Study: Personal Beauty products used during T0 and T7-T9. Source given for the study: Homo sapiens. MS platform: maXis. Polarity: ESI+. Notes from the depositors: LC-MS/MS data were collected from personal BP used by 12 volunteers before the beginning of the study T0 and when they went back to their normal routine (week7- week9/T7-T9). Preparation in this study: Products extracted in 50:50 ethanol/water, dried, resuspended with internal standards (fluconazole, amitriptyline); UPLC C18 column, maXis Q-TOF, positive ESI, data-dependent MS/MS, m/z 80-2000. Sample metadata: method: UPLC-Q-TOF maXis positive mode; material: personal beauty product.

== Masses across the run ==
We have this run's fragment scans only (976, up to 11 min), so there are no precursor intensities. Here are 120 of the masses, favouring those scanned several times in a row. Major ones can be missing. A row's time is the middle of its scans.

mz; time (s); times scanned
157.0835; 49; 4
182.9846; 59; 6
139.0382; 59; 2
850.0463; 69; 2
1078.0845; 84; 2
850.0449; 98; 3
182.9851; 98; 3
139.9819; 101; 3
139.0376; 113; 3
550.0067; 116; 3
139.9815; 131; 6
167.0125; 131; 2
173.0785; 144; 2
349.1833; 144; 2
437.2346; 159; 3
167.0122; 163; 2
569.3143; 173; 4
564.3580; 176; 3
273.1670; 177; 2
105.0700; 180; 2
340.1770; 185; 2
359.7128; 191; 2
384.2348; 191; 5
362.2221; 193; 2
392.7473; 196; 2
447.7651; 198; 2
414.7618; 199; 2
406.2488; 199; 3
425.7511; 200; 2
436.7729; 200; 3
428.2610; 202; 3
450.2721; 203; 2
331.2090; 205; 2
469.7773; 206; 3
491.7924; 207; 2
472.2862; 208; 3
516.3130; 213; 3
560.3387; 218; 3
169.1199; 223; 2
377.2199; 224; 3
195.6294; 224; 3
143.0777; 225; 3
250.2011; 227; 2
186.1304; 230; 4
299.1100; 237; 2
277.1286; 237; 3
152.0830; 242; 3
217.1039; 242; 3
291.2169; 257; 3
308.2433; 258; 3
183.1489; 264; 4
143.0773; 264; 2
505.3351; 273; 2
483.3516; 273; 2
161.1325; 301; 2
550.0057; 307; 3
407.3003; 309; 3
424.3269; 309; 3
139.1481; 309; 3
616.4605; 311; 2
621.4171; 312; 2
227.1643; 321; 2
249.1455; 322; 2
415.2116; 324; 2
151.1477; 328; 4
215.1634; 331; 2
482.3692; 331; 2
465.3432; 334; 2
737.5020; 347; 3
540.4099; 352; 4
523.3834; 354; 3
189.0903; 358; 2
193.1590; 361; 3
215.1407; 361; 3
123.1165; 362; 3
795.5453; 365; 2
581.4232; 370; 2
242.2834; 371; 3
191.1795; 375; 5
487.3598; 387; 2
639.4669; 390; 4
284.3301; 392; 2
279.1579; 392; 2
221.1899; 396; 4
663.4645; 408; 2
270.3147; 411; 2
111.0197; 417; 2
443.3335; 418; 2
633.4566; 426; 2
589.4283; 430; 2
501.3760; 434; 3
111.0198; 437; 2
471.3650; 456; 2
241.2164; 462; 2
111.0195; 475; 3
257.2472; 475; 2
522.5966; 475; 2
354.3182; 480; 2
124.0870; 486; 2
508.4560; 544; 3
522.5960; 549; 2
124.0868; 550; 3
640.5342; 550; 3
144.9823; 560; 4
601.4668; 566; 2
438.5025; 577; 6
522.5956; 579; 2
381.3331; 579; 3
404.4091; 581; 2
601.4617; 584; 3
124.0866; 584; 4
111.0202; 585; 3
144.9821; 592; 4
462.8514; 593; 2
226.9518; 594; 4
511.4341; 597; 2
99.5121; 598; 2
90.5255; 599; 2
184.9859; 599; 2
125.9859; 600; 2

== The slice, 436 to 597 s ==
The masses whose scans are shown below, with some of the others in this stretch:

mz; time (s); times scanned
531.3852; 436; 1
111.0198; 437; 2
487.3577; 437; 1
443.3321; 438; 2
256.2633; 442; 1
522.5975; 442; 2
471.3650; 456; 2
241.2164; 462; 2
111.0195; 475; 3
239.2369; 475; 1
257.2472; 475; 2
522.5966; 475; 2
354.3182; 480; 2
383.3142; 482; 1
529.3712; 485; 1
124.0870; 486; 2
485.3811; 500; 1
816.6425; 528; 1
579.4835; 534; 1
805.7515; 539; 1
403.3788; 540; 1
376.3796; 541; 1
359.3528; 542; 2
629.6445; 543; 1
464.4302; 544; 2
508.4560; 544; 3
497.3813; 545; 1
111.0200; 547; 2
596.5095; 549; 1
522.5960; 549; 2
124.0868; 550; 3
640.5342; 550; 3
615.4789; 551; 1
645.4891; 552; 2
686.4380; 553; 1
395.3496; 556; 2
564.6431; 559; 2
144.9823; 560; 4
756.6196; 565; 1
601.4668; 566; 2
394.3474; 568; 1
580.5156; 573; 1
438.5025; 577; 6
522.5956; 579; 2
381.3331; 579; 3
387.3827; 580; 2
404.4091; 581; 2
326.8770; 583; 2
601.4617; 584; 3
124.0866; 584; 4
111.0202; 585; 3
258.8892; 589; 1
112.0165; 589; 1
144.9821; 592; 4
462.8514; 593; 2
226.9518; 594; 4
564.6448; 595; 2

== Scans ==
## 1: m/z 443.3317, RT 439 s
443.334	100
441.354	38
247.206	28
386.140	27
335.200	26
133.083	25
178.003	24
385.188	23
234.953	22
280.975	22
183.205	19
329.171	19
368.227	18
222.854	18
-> Ion formula probably C23H48NaO6+. Another ion of the same compound would help confirm this. Much of the strong signal is not assigned to this ion.

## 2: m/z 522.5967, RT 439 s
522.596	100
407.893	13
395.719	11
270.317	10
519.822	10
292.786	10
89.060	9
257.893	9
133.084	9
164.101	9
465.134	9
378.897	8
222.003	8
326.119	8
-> Ion formula probably C36H76N+.

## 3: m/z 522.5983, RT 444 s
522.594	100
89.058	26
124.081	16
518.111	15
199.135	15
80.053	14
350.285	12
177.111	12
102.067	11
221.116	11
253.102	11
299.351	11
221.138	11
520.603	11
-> Ion formula probably C36H76N+. Much of the strong signal is not assigned to this ion.

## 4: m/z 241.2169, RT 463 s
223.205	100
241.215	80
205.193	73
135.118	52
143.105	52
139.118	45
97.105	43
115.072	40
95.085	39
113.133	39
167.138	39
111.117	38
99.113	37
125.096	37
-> The ion is C15H29O2+. Much of the strong signal is not assigned to this ion.

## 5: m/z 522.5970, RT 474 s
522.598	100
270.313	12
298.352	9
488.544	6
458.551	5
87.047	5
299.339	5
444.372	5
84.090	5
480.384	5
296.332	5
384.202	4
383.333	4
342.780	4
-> Ion formula probably C36H76N+.

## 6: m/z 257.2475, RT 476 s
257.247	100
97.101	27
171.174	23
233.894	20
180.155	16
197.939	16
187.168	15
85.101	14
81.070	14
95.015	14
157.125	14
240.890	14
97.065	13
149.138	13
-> Ion formula probably C16H33O2+.

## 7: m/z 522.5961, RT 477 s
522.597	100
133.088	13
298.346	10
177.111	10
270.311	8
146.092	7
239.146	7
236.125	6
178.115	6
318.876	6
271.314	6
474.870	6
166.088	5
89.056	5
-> Ion formula probably C36H76N+.

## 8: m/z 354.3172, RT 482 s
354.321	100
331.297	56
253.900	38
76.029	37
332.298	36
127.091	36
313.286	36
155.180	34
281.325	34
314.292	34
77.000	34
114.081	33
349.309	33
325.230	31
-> Fragments with one fitting formula: 155.180 C11H23+. Formula: undetermined. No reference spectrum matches.

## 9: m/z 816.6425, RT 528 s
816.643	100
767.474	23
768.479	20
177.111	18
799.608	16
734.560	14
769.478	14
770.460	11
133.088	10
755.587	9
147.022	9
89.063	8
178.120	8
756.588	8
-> Formula: undetermined. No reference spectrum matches.

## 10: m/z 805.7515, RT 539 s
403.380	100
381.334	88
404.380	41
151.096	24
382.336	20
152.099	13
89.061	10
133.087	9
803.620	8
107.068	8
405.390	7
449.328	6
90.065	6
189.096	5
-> C48H101O8+; most likely C24H50O4 as [2M+H]+. No structure assigned. Another ion of the same compound would help confirm this. (p = 0.71).
Fragment ions: 403.380 C24H51O4+ | 381.334 C24H45O3+ | 151.096 C6H15O4+

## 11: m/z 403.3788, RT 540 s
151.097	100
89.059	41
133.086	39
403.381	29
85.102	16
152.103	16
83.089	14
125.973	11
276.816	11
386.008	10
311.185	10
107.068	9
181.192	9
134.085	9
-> Appears at about the same time as scan 10, and together they fit one molecule, C24H50O4, as [2M+H]+ there and [M+H]+ here. That would make the ion C24H51O4+.
Fragment ions: 403.381 C24H51O4+ precursor | 151.097 C6H15O4+ | 85.102 C6H13+
Chance of each structure for C24H50O4 [M+H]+: 38% 2-[2-(2-octadecoxyethoxy)ethoxy]ethanol, CCCCCCCCCCCCCCCCCCOCCOCCOCCO | 62% something else

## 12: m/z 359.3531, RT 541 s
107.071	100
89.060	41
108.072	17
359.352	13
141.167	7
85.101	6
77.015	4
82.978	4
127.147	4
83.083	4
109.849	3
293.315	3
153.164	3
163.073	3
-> C22H47O3+; most likely C22H46O3 as [M+H]+. No structure assigned. (p = 0.79).
Fragment ions: 359.352 C22H47O3+ precursor | 107.071 C4H11O3+ | 85.101 C6H13+
Chance of each structure for C22H46O3 [M+H]+: 45% 2-(2-octadecoxyethoxy)ethanol, CCCCCCCCCCCCCCCCCCOCCOCCO | 55% something else

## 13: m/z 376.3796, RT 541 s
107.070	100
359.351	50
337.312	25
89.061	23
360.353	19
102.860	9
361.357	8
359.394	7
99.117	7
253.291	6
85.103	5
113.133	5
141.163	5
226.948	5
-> Elutes with scan 12, and together they fit one molecule, C22H46O3, as [M+H]+ there and [M+NH4]+ here. The ion is then C22H50NO3+.
Fragment ions: 359.351 C22H47O3+ (loss of NH3) | 141.163 C10H21+ | 113.133 C8H17+ | 107.070 C4H11O3+ | 99.117 C7H15+

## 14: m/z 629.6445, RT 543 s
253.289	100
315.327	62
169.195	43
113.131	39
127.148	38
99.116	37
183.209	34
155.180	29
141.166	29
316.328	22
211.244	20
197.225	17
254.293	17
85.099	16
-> The ion at 315.327 would be the monomer if this is a proton-bound dimer. Fragments with one fitting formula: 169.195 C12H25+, 155.180 C11H23+, 127.148 C9H19+, 113.131 C8H17+, 99.116 C7H15+. Formula: undetermined. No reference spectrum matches.

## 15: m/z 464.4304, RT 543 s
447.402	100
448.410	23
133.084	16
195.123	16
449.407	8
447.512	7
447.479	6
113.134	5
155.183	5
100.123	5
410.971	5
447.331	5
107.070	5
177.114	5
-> C26H58NO5+; most likely C26H54O5 as [M+NH4]+. No structure assigned. A better scan would help confirm this. (p = 0.78).
Fragment ions: 447.402 C26H55O5+ (loss of NH3) | 195.123 C8H19O5+ | 113.134 C8H17+ | 107.070 C4H11O3+
Chance of each structure for C26H54O5 [M+NH4]+: 15% CCCCCCCCCCCCCCOCC(C)OCC(C)OCC(C)OCC(C)O (in silico) | 85% something else

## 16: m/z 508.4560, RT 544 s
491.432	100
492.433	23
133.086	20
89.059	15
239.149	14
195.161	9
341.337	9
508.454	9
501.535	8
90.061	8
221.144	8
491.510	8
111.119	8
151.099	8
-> [M+NH4]+ of C28H58O6; a weak lead is 2-[2-[2-[2-(2-octadecoxyethoxy)ethoxy]ethoxy]ethoxy]ethanol, CCCCCCCCCCCCCCCCCCOCCOCCOCCOCCOCCO or something close to it. (p = 0.50). Likely class: Organooxygen compounds. A better scan would help confirm this.
Fragment ions: 508.454 C28H62NO6+ precursor | 491.432 C28H59O6+ (loss of NH3) | 239.149 C10H23O6+
Chance of each structure for C28H58O6 [M+NH4]+: 40% 2-[2-[2-[2-(2-octadecoxyethoxy)ethoxy]ethoxy]ethoxy]ethanol, CCCCCCCCCCCCCCCCCCOCCOCCOCCOCCOCCO | 60% something else

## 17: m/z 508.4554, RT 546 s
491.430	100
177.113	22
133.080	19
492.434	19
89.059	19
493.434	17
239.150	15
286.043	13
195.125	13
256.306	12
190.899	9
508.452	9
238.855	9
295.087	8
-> C28H62NO6+; most likely C28H58O6 as [M+NH4]+. No structure assigned. (p = 0.90). Likely class: Organooxygen compounds. A better scan would help confirm this.
Fragment ions: 508.452 C28H62NO6+ precursor | 491.430 C28H59O6+ (loss of NH3) | 239.150 C10H23O6+
Chance of each structure for C28H58O6 [M+NH4]+: 36% 2-[2-[2-[2-(2-octadecoxyethoxy)ethoxy]ethoxy]ethoxy]ethanol, CCCCCCCCCCCCCCCCCCOCCOCCOCCOCCOCCO | 64% something else

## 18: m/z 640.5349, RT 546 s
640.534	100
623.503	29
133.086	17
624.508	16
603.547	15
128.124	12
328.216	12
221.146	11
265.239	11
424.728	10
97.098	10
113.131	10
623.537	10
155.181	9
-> Ion formula probably C34H74NO9+. This spectrum alone may not be enough to confirm it.

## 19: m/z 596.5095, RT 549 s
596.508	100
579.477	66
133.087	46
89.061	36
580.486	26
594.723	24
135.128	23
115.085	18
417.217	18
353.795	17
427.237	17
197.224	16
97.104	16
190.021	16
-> Ion formula probably C32H70NO8+.

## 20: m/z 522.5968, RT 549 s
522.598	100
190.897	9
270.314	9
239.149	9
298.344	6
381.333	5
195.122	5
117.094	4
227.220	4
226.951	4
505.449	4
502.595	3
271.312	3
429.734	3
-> Ion formula probably C36H76N+.

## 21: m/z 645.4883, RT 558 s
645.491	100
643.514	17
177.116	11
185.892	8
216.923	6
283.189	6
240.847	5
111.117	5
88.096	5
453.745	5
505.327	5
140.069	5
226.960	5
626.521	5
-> Fragments with one fitting formula: 111.117 C8H15+. Formula: undetermined. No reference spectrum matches.

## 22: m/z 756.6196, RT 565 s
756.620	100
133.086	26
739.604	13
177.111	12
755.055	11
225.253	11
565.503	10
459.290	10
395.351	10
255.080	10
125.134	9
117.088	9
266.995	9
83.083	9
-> Fragments with one fitting formula: 125.134 C9H17+. Formula: undetermined. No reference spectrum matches.

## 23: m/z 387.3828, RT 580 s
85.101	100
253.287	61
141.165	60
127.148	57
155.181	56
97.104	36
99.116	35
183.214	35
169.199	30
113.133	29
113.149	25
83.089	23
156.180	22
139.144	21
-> Fragments with one fitting formula: 127.148 C9H19+, 113.133 C8H17+, 99.116 C7H15+, 85.101 C6H13+. Formula: undetermined. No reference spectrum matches.

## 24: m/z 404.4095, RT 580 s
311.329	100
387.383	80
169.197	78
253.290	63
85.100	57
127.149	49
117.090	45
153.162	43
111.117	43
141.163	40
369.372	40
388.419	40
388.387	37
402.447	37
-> Mass differences fit NH3 to 387.383, H2O + NH3 to 369.372. Fragments with one fitting formula: 153.162 C11H21+, 141.163 C10H21+, 127.149 C9H19+, 111.117 C8H15+. Formula: undetermined. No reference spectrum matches.

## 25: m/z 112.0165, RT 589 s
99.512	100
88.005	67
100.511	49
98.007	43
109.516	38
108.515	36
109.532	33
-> Ion formula probably CH7NO3P+. A better scan would help confirm this. Much of the strong signal is not assigned to this ion.

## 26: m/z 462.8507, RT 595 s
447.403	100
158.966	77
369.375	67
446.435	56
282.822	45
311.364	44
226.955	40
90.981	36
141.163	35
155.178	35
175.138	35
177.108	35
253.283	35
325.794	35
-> Fragments with one fitting formula: 155.178 C11H23+, 141.163 C10H21+. Formula: undetermined. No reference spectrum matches.

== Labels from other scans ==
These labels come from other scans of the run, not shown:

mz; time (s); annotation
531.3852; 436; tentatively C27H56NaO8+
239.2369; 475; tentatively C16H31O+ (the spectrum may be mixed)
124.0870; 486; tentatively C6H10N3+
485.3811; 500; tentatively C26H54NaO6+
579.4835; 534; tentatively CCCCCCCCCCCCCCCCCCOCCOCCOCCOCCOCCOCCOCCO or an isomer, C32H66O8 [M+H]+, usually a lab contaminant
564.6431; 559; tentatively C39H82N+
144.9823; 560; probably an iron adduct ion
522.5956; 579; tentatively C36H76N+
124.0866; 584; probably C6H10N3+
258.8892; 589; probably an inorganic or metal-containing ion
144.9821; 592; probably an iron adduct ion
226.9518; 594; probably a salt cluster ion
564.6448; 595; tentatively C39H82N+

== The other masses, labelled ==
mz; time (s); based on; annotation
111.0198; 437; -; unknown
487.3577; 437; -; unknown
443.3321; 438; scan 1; tentatively C23H48NaO6+ (the spectrum may be mixed)
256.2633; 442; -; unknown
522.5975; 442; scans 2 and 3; tentatively C36H76N+
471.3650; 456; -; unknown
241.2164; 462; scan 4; probably C15H29O2+ (the spectrum may be mixed)
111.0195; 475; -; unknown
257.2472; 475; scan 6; tentatively C16H33O2+
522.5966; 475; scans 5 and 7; tentatively C36H76N+
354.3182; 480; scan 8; unknown
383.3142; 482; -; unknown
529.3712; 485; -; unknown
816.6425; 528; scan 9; unknown
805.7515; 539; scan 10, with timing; probably [2M+H]+ of the molecule that gives 403.3788 (C24H50O4)
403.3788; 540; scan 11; probably C24H50O4 [M+H]+
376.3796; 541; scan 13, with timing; probably [M+NH4]+ of the molecule that gives 359.3528 (C22H46O3)
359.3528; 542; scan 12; probably C22H46O3 [M+H]+
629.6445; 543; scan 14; unknown
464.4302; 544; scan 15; probably C26H54O5 [M+NH4]+
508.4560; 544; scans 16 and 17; tentatively 2-[2-[2-[2-(2-octadecoxyethoxy)ethoxy]ethoxy]ethoxy]ethanol or an isomer, C28H58O6 [M+NH4]+, usually a lab contaminant
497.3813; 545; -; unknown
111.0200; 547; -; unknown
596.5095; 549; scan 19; tentatively C32H70NO8+
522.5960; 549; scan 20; tentatively C36H76N+
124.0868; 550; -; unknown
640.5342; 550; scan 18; tentatively C34H74NO9+
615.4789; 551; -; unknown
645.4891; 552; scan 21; unknown
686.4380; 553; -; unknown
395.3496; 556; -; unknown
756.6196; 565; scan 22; unknown
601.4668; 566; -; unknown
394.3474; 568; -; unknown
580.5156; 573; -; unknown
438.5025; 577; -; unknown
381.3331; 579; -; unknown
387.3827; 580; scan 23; unknown
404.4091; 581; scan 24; unknown
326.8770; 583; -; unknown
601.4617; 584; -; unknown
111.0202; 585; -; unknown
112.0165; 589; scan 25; tentatively CH7NO3P+ (the spectrum may be mixed)
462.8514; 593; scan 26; unknown

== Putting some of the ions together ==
- At 540 s, 2 masses probably come from one molecule, C24H50O4: 403.3788 [M+H]+ and 805.7515 [2M+H]+.
- At 542 s, 2 masses probably come from one molecule, C22H46O3: 359.3528 [M+H]+ and 376.3796 [M+NH4]+.